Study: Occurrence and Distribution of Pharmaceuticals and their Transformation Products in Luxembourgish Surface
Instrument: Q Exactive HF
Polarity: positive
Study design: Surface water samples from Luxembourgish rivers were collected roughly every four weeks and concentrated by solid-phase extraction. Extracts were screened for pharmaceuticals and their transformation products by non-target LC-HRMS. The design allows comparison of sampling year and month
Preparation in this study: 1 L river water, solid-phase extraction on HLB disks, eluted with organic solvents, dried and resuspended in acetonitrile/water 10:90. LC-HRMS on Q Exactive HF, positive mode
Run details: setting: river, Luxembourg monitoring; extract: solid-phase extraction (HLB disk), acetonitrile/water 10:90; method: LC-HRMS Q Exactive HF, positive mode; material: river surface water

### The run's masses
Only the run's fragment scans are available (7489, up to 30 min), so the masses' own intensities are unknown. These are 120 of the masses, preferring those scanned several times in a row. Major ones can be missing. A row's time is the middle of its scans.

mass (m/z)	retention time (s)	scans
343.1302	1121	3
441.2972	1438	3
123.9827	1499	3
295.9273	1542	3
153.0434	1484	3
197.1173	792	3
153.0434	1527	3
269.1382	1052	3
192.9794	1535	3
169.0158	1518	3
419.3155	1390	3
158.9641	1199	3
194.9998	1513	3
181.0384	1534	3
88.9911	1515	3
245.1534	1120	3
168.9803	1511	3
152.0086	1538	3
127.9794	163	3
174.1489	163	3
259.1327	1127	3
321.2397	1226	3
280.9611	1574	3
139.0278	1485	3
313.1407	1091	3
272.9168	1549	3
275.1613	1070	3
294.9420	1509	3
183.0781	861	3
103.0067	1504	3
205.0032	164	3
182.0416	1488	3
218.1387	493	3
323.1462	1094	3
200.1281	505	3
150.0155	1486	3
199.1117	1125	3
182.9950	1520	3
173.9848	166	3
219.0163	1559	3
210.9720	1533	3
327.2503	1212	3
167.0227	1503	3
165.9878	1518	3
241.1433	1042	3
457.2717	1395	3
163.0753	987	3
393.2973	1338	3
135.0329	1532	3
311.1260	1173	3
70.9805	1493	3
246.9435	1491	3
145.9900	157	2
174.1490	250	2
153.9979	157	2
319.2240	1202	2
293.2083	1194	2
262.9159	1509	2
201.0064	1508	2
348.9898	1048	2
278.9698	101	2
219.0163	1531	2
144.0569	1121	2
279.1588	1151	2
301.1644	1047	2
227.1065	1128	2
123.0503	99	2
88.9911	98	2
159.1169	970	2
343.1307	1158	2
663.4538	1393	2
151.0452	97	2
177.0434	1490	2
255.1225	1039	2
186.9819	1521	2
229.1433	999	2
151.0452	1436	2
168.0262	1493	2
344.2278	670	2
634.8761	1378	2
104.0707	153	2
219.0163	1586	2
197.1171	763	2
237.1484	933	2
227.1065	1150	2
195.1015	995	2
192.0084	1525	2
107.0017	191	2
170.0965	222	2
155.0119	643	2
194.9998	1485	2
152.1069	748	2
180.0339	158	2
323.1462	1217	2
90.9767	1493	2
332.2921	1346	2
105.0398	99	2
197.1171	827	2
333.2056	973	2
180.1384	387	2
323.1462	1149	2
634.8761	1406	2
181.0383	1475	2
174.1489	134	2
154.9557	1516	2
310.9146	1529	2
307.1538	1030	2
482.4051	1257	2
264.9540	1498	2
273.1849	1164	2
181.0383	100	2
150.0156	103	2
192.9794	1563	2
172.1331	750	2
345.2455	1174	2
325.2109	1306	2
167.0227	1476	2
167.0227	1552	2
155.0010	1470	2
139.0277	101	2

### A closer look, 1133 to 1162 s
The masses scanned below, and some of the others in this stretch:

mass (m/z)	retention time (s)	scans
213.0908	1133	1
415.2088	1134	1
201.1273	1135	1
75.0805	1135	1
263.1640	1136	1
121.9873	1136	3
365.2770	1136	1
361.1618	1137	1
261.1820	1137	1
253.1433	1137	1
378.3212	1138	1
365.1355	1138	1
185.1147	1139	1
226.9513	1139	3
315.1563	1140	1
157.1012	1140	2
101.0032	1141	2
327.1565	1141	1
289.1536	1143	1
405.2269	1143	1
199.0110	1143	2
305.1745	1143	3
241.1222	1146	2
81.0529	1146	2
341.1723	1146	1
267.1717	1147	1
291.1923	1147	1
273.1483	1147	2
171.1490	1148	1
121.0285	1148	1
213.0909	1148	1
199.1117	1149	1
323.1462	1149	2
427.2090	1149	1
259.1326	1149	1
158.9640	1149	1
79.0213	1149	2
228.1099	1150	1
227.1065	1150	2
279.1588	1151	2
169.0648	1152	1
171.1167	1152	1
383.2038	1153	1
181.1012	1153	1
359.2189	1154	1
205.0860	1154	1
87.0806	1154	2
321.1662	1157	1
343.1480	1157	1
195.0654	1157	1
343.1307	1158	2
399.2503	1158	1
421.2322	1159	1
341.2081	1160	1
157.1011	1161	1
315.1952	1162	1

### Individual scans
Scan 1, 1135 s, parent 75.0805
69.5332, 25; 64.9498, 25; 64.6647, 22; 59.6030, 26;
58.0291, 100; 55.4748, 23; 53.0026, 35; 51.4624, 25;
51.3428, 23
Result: Ion C4H11O+, likely [M+H]+ of C4H10O; structure open.

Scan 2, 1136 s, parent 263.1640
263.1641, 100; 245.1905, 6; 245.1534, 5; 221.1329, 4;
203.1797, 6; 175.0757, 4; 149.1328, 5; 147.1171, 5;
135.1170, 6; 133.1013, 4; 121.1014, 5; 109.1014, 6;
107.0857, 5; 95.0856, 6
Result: The ion is C16H23O3+.
Fragment ions:
- 95.0856 C7H11+ (loss of C9H12O3)
- 107.0857 C8H11+ (loss of C8H12O3)
- 109.1014 C8H13+ (loss of C8H10O3)
- 121.1014 C9H13+ (loss of C7H10O3)
- 133.1013 C10H13+ (loss of C6H10O3)
- 135.1170 C10H15+ (loss of C6H8O3)
- 147.1171 C11H15+ (loss of C5H8O3)
- 149.1328 C11H17+ (loss of C5H6O3)
- 175.0757 C11H11O2+ (loss of C5H12O)
- 245.1534 C16H21O2+ (loss of H2O)
- 263.1641 C16H23O3+ (precursor)

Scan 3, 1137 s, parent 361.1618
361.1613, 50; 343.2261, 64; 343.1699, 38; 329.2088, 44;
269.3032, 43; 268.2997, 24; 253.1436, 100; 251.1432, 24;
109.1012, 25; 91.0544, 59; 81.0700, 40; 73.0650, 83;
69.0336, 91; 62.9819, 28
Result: Tentative composition C18H26NaO6+.
Structure candidates for C18H26O6 [M+Na]+, most likely first:
- 25% Trimethylolpropane trimethacrylate, C=C(C)C(=O)OCC(CC)(COC(=O)C(=C)C)COC(=O)C(=C)C
- 10% 2,2-bis[[(E)-but-2-enoyl]oxymethyl]butyl (E)-but-2-enoate, CC=CC(=O)OCC(CC)(COC(=O)C=CC)COC(=O)C=CC
- 65% other
Fragment ions:
- 69.0336 C4H5O+
- 73.0650 C4H9O+
- 81.0700 C6H9+
- 91.0544 C7H7+
- 109.1012 C8H13+
- 253.1436 C14H21O4+ (loss of C4H5NaO2)
- 361.1613 C18H26NaO6+ (precursor)

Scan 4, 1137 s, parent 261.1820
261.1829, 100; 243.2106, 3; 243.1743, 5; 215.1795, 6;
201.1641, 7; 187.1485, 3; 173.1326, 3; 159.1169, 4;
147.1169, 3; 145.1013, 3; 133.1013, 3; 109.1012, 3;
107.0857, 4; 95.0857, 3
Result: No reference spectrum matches. No formula scored well. Fragments with one fitting formula: 109.1012 C8H13+, 107.0857 C8H11+, 95.0857 C7H11+.

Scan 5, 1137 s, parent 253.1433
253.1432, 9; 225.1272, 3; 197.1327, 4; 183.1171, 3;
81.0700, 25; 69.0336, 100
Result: Ion C14H21O4+, likely [M+H]+ of C14H20O4; structure open. Likely class: Carboxylic acids and derivatives.
Fragment ions:
- 69.0336 C4H5O+ (loss of C10H16O3)
- 81.0700 C6H9+ (loss of C8H12O4)
- 253.1432 C14H21O4+ (precursor)

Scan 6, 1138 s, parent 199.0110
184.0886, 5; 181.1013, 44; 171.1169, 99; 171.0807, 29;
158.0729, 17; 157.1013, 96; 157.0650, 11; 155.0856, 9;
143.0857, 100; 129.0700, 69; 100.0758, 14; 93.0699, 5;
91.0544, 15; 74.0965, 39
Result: Reads as nickel adduct ion (NiC4H13O5+). This scan alone may not settle the call.

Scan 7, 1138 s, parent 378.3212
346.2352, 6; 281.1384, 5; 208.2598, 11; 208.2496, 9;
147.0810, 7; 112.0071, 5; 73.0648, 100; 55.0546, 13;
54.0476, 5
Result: Tentative composition C20H44NO5+. This scan alone may not settle the call.
Structure candidates, most likely first:
- 9% 2-hydroxybutyl 9,10-dihydroxyhexadecanoate, CCCCCCC(O)C(O)CCCCCCCC(=O)OCC(O)CC as [M+NH4]+
- 5% 2-hydroxybutyl 10,16-dihydroxyhexadecanoate, CCC(O)COC(=O)CCCCCCCCC(O)CCCCCCO as [M+NH4]+
- 3% 1-[bis(4-hydroxybutoxy)amino]dodecan-2-ol, CCCCCCCCCCC(O)CN(OCCCCO)OCCCCO as [M+H]+
- 83% other
Fragment ions:
- 55.0546 C4H7+
- 73.0648 C4H9O+
- 147.0810 C10H11O+

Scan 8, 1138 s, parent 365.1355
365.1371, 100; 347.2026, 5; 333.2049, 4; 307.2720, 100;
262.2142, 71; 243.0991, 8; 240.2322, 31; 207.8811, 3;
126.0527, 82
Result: Tentative composition C20H22NaO5+. Another ion of the same compound would help confirm this.

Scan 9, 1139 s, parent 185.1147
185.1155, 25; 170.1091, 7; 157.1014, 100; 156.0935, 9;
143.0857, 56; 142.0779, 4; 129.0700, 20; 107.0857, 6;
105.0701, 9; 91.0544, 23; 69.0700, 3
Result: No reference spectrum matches. No formula scored well.

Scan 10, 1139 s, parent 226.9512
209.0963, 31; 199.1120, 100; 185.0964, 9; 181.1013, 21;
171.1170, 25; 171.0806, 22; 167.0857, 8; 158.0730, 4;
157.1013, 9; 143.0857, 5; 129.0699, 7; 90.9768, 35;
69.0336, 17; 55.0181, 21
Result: Reads as salt cluster ion. This scan alone may not settle the call.

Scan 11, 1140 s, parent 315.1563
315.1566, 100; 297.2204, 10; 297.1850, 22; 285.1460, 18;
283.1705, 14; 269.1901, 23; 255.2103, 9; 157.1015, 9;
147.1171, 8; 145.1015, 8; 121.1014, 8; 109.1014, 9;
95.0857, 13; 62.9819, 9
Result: Tentative composition C17H24NaO4+. This scan alone may not settle the call.
Fragment ions:
- 95.0857 C7H11+
- 109.1014 C8H13+
- 121.1014 C9H13+ (loss of C8H11NaO4)
- 145.1015 C11H13+ (loss of C6H11NaO4)
- 147.1171 C11H15+ (loss of C6H9NaO4)
- 157.1015 C12H13+ (loss of C5H11NaO4)
- 285.1460 C16H22NaO3+ (loss of CH2O)
- 315.1566 C17H24NaO4+ (precursor)

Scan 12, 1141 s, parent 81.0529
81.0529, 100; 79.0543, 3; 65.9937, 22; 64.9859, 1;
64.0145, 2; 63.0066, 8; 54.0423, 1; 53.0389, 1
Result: Tentative composition C5H6N+. What was isolated is the M+1 isotope of that ion.

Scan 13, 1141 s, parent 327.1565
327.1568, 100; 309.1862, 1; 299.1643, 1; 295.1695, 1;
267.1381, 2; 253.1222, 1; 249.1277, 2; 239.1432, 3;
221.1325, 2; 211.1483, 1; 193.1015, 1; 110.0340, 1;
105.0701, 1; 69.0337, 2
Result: Tentative composition C18H24NaO4+. This scan alone may not settle the call.
Structure candidates for C18H24O4 [M+Na]+, most likely first:
- 38% Estetrol, CC12CCC3c4ccc(O)cc4CCC3C1C(O)C(O)C2O
- 62% other
Fragment ions:
- 69.0337 C4H5O+
- 105.0701 C8H9+
- 193.1015 C15H13+
- 211.1483 C16H19+ (loss of C2H5NaO4)
- 221.1325 C17H17+
- 239.1432 C17H19O+
- 249.1277 C18H17O+
- 253.1222 C17H17O2+
- 267.1381 C18H19O2+
- 327.1568 C18H24NaO4+ (precursor)

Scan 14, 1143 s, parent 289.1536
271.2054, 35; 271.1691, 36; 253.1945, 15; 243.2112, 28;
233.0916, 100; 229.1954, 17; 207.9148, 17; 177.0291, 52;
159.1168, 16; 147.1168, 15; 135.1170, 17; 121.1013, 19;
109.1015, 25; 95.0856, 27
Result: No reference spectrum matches. No formula scored well. Precursor loses C4H8 to 233.0916. Fragments with one fitting formula: 159.1168 C12H15+, 147.1168 C11H15+, 135.1170 C10H15+, 121.1013 C9H13+, 109.1015 C8H13+, 95.0856 C7H11+.

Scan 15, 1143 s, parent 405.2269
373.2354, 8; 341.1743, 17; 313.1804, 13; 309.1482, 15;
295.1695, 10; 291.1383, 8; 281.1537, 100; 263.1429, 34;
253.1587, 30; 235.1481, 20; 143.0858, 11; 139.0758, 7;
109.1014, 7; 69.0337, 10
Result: Ion C23H33O6+, likely [M+H]+ of C23H32O6; structure open.

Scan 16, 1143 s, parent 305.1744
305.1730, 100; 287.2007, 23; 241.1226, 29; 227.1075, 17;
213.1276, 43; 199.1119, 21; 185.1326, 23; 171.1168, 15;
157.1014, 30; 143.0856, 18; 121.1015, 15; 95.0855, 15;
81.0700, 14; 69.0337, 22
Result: Tentative composition C18H25O4+.
Fragment ions:
- 69.0337 C4H5O+
- 81.0700 C6H9+
- 95.0855 C7H11+
- 121.1015 C9H13+ (loss of C9H12O4)
- 143.0856 C11H11+ (loss of C7H14O4)
- 157.1014 C12H13+ (loss of C6H12O4)
- 171.1168 C13H15+ (loss of C5H10O4)
- 185.1326 C14H17+ (loss of C4H8O4)
- 199.1119 C14H15O+ (loss of C4H10O3)
- 213.1276 C15H17O+ (loss of C3H8O3)
- 227.1075 C15H15O2+
- 241.1226 C16H17O2+
- 305.1730 C18H25O4+ (precursor)

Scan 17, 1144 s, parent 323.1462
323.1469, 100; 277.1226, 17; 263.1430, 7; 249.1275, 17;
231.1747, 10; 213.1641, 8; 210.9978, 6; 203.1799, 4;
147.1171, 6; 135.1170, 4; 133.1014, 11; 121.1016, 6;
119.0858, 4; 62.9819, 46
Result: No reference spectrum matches. No formula scored well. Fragments with one fitting formula: 147.1171 C11H15+, 135.1170 C10H15+, 133.1014 C10H13+, 121.1016 C9H13+, 119.0858 C9H11+.

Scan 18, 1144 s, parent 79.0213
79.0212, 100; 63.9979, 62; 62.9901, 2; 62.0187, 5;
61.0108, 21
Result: C2H6OS, seen as [M+H]+; assigned to Dimethyl sulfoxide, C[S+](C)[O-].
Structure candidates for C2H6OS [M+H]+, most likely first:
- 90% Dimethyl sulfoxide, C[S+](C)[O-]
- 10% other
Fragment ions:
- 61.0108 C2H5S+ (loss of H2O)
- 79.0212 C2H7OS+ (precursor)

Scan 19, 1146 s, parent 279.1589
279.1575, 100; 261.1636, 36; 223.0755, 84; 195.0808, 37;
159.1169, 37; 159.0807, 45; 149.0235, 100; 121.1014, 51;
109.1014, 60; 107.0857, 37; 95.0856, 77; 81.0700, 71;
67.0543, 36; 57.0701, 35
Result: Ion C16H23O4+, likely [M+H]+ of C16H22O4; structure open.
Structure candidates for C16H22O4 [M+H]+, most likely first:
- 4% 2-[2-(2-acetyloxypropan-2-yl)phenyl]propan-2-yl acetate, CC(=O)OC(C)(C)c1ccccc1C(C)(C)OC(C)=O
- 3% CC(=O)OCc1c(C)c(C)c(C)c(C)c1COC(C)=O
- 3% Dibutyl phthalate, CCCCOC(=O)c1ccccc1C(=O)OCCCC
- 90% other
Fragment ions:
- 57.0701 C4H9+
- 67.0543 C5H7+
- 81.0700 C6H9+ (loss of C10H14O4)
- 95.0856 C7H11+ (loss of C9H12O4)
- 107.0857 C8H11+ (loss of C8H12O4)
- 109.1014 C8H13+ (loss of C8H10O4)
- 121.1014 C9H13+ (loss of C7H10O4)
- 149.0235 C8H5O3+ (loss of C8H18O)
- 159.0807 C11H11O+ (loss of C5H12O3)
- 159.1169 C12H15+ (loss of C4H8O4)
- 195.0808 C14H11O+
- 279.1575 C16H23O4+ (precursor)

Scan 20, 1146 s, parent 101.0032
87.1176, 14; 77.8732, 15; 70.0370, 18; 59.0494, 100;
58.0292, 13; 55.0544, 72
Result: The ion is C2H6NaOS+. Another ion of the same compound would help confirm this.

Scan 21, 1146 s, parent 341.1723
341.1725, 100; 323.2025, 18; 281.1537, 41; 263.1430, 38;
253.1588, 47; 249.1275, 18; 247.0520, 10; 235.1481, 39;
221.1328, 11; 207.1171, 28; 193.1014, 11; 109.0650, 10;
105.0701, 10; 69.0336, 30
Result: Tentative composition C19H26NaO4+. Another ion of the same compound would help confirm this.
Fragment ions:
- 69.0336 C4H5O+
- 105.0701 C8H9+
- 109.0650 C7H9O+
- 207.1171 C16H15+
- 221.1328 C17H17+
- 235.1481 C18H19+
- 249.1275 C18H17O+
- 253.1588 C18H21O+
- 263.1430 C19H19O+
- 281.1537 C19H21O2+
- 341.1725 C19H26NaO4+ (precursor)

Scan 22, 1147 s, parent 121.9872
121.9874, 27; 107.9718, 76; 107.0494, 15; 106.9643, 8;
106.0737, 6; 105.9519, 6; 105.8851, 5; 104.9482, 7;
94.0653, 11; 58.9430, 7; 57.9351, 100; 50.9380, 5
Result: Reads as inorganic or metal-containing ion.

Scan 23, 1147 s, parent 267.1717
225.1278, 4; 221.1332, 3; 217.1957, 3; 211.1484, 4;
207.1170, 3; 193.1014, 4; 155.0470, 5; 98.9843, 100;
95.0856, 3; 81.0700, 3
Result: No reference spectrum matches. Formula candidates: C12H28O4P+ 0.44.

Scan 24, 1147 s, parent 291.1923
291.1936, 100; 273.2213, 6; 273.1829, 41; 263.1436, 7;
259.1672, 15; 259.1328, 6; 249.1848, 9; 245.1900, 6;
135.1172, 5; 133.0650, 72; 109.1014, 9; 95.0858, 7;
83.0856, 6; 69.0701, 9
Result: Tentative composition C16H28NaO3+.
Fragment ions:
- 69.0701 C5H9+
- 83.0856 C6H11+
- 95.0858 C7H11+ (loss of C9H17NaO3)
- 109.1014 C8H13+ (loss of C8H15NaO3)
- 133.0650 C9H9O+
- 135.1172 C10H15+ (loss of C6H13NaO3)
- 249.1848 C16H25O2+
- 259.1672 C15H24NaO2+ (loss of CH4O)
- 273.1829 C16H26NaO2+ (loss of H2O)
- 291.1936 C16H28NaO3+ (precursor)

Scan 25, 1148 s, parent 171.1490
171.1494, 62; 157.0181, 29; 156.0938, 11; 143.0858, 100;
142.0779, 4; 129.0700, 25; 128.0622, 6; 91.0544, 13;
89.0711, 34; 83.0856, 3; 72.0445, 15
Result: Ion C9H19N2O+, likely [M+H]+ of C9H18N2O; structure open.

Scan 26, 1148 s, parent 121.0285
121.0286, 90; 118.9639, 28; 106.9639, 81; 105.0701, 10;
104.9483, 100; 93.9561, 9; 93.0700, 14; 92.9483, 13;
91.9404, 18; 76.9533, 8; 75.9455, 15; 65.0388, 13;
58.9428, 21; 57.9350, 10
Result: Tentative composition C7H5O2+. Some main peaks are unassigned, so the spectrum may be mixed.

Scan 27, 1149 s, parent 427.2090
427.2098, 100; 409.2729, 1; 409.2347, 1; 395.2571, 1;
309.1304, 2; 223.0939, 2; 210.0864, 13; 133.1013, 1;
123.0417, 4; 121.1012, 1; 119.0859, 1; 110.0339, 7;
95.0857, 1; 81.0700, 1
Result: Ion C23H32NaO6+, likely [M+Na]+ of C23H32O6; structure open.
Fragment ions:
- 81.0700 C6H9+
- 95.0857 C7H11+
- 119.0859 C9H11+
- 121.1012 C9H13+
- 123.0417 C5H8NaO2+
- 133.1013 C10H13+
- 223.0939 C10H16NaO4+
- 309.1304 C14H22NaO6+ (loss of C9H10)
- 427.2098 C23H32NaO6+ (precursor)

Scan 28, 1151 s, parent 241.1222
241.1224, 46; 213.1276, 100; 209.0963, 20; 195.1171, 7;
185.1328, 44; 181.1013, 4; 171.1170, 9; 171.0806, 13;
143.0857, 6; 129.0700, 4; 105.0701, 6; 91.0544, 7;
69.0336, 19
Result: The ion is C16H17O2+.
Fragment ions:
- 69.0336 C4H5O+ (loss of C12H12O)
- 91.0544 C7H7+ (loss of C9H10O2)
- 105.0701 C8H9+ (loss of C8H8O2)
- 143.0857 C11H11+ (loss of C5H6O2)
- 171.0806 C12H11O+ (loss of C4H6O)
- 171.1170 C13H15+ (loss of C3H2O2)
- 181.1013 C14H13+ (loss of C2H4O2)
- 185.1328 C14H17+ (loss of C2O2)
- 195.1171 C15H15+ (loss of CH2O2)
- 209.0963 C15H13O+ (loss of CH4O)
- 213.1276 C15H17O+ (loss of CO)
- 241.1224 C16H17O2+ (precursor)

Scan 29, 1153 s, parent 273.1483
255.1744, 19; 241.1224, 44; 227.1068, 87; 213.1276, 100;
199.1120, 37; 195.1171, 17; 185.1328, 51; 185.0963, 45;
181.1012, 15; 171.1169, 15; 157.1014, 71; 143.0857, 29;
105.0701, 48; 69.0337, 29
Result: The ion is C17H21O3+.
Fragment ions:
- 69.0337 C4H5O+
- 105.0701 C8H9+ (loss of C9H12O3)
- 143.0857 C11H11+ (loss of C6H10O3)
- 157.1014 C12H13+ (loss of C5H8O3)
- 171.1169 C13H15+ (loss of C4H6O3)
- 181.1012 C14H13+ (loss of C3H8O3)
- 185.0963 C13H13O+ (loss of C4H8O2)
- 185.1328 C14H17+ (loss of C3H4O3)
- 195.1171 C15H15+ (loss of C2H6O3)
- 199.1120 C14H15O+ (loss of C3H6O2)
- 213.1276 C15H17O+ (loss of C2H4O2)
- 227.1068 C15H15O2+ (loss of C2H6O)
- 241.1224 C16H17O2+ (loss of CH4O)

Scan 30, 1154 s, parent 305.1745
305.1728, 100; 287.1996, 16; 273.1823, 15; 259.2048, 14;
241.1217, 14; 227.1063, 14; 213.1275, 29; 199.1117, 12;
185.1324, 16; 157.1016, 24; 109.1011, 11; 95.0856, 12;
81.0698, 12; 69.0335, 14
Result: The ion is C18H25O4+.
Fragment ions:
- 69.0335 C4H5O+
- 81.0698 C6H9+
- 95.0856 C7H11+
- 109.1011 C8H13+ (loss of C10H12O4)
- 157.1016 C12H13+ (loss of C6H12O4)
- 185.1324 C14H17+ (loss of C4H8O4)
- 199.1117 C14H15O+ (loss of C4H10O3)
- 213.1275 C15H17O+ (loss of C3H8O3)
- 227.1063 C15H15O2+
- 241.1217 C16H17O2+
- 305.1728 C18H25O4+ (precursor)

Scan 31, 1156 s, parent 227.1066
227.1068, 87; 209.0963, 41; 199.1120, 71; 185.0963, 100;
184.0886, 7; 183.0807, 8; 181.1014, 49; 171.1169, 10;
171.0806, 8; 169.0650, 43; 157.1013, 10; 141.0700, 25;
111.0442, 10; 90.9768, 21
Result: The ion is C15H15O2+.
Fragment ions:
- 111.0442 C6H7O2+ (loss of C9H8)
- 141.0700 C11H9+ (loss of C4H6O2)
- 157.1013 C12H13+ (loss of C3H2O2)
- 169.0650 C12H9O+ (loss of C3H6O)
- 171.0806 C12H11O+ (loss of C3H4O)
- 171.1169 C13H15+ (loss of C2O2)
- 181.1014 C14H13+ (loss of CH2O2)
- 183.0807 C13H11O+ (loss of C2H4O)
- 185.0963 C13H13O+ (loss of C2H2O)
- 199.1120 C14H15O+ (loss of CO)
- 209.0963 C15H13O+ (loss of H2O)
- 227.1068 C15H15O2+ (precursor)

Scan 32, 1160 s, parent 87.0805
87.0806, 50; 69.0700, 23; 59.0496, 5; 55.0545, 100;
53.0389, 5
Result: Ion C5H11O+, likely [M+H]+ of C5H10O; structure open. Likely class: Organooxygen compounds.
Structure candidates for C5H10O [M+H]+, most likely first:
- 6% Pentanal, CCCCC=O
- 5% 2-Pentanone, CCCC(C)=O
- 5% Isovaleraldehyde, CC(C)CC=O
- 84% other
Fragment ions:
- 53.0389 C4H5+
- 55.0545 C4H7+ (loss of CH4O)
- 59.0496 C3H7O+ (loss of C2H4)
- 69.0700 C5H9+ (loss of H2O)
- 87.0806 C5H11O+ (precursor)

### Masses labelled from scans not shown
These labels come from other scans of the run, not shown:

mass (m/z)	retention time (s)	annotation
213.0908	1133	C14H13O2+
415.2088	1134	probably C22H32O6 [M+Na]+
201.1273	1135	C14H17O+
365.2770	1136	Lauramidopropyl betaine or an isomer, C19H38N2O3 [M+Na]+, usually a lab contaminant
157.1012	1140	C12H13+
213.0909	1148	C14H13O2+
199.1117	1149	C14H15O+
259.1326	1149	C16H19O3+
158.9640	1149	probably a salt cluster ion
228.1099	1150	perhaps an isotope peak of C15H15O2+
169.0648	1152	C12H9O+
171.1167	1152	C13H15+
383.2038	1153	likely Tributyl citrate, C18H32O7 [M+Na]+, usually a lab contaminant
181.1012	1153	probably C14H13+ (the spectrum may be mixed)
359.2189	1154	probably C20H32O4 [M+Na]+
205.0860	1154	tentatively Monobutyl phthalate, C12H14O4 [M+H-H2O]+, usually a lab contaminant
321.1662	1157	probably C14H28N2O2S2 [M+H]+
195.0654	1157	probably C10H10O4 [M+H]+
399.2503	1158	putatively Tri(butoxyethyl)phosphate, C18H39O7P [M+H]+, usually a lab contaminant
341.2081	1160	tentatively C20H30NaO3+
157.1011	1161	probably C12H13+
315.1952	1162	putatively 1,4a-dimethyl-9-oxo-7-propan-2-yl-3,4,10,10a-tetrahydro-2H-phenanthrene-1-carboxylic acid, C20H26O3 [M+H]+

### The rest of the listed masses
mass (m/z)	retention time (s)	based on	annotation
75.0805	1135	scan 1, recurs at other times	probably C4H10O [M+H]+ (perhaps background, or a peak's tail)
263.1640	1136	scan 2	C16H23O3+
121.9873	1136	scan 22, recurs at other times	probably an inorganic or metal-containing ion (perhaps background, or a peak's tail)
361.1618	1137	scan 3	tentatively C18H26NaO6+
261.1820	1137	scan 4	unknown
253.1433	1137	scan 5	probably C14H20O4 [M+H]+
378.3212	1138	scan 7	tentatively C20H44NO5+
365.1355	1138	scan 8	tentatively C20H22NaO5+
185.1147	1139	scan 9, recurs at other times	unknown (perhaps background, or a peak's tail)
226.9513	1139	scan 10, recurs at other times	probably a salt cluster ion (perhaps background, or a peak's tail)
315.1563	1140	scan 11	tentatively C17H24NaO4+
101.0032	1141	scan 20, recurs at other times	probably C2H6NaOS+ (perhaps background, or a peak's tail)
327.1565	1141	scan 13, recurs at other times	tentatively C18H24NaO4+ (perhaps background, or a peak's tail)
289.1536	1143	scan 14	unknown
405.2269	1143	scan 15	probably C23H32O6 [M+H]+
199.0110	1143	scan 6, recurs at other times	probably a nickel adduct ion (perhaps background, or a peak's tail)
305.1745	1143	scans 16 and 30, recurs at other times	tentatively C18H25O4+ (perhaps background, or a peak's tail)
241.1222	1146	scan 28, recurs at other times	C16H17O2+ (perhaps background, or a peak's tail)
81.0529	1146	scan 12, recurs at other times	perhaps an isotope peak of C5H6N+ (perhaps background, or a peak's tail)
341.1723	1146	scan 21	tentatively C19H26NaO4+
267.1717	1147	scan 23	unknown
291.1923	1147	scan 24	tentatively C16H28NaO3+
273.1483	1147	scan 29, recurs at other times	C17H21O3+ (perhaps background, or a peak's tail)
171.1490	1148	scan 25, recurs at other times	probably C9H18N2O [M+H]+ (perhaps background, or a peak's tail)
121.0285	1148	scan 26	tentatively C7H5O2+ (the spectrum may be mixed)
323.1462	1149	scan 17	unknown
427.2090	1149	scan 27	probably C23H32O6 [M+Na]+
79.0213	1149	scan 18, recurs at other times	Dimethyl sulfoxide, C2H6OS [M+H]+, usually a lab contaminant (perhaps background, or a peak's tail)
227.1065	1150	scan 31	C15H15O2+
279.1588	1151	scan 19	probably C16H22O4 [M+H]+
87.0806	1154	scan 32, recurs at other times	probably C5H10O [M+H]+ (perhaps background, or a peak's tail)
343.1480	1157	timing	probably [M+Na]+ of the molecule that gives 321.1662 (C14H28N2O2S2)
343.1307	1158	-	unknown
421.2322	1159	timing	probably [M+Na]+ of the molecule that gives 399.2503 (putatively Tri(butoxyethyl)phosphate), usually a lab contaminant

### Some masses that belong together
- At 1157 s, 2 masses probably come from one molecule, C14H28N2O2S2: 321.1662 [M+H]+ and 343.1480 [M+Na]+.
- At 1158 s, 2 masses probably come from one molecule, putatively Tri(butoxyethyl)phosphate (C18H39O7P), usually a lab contaminant: 399.2503 [M+H]+ and 421.2322 [M+Na]+.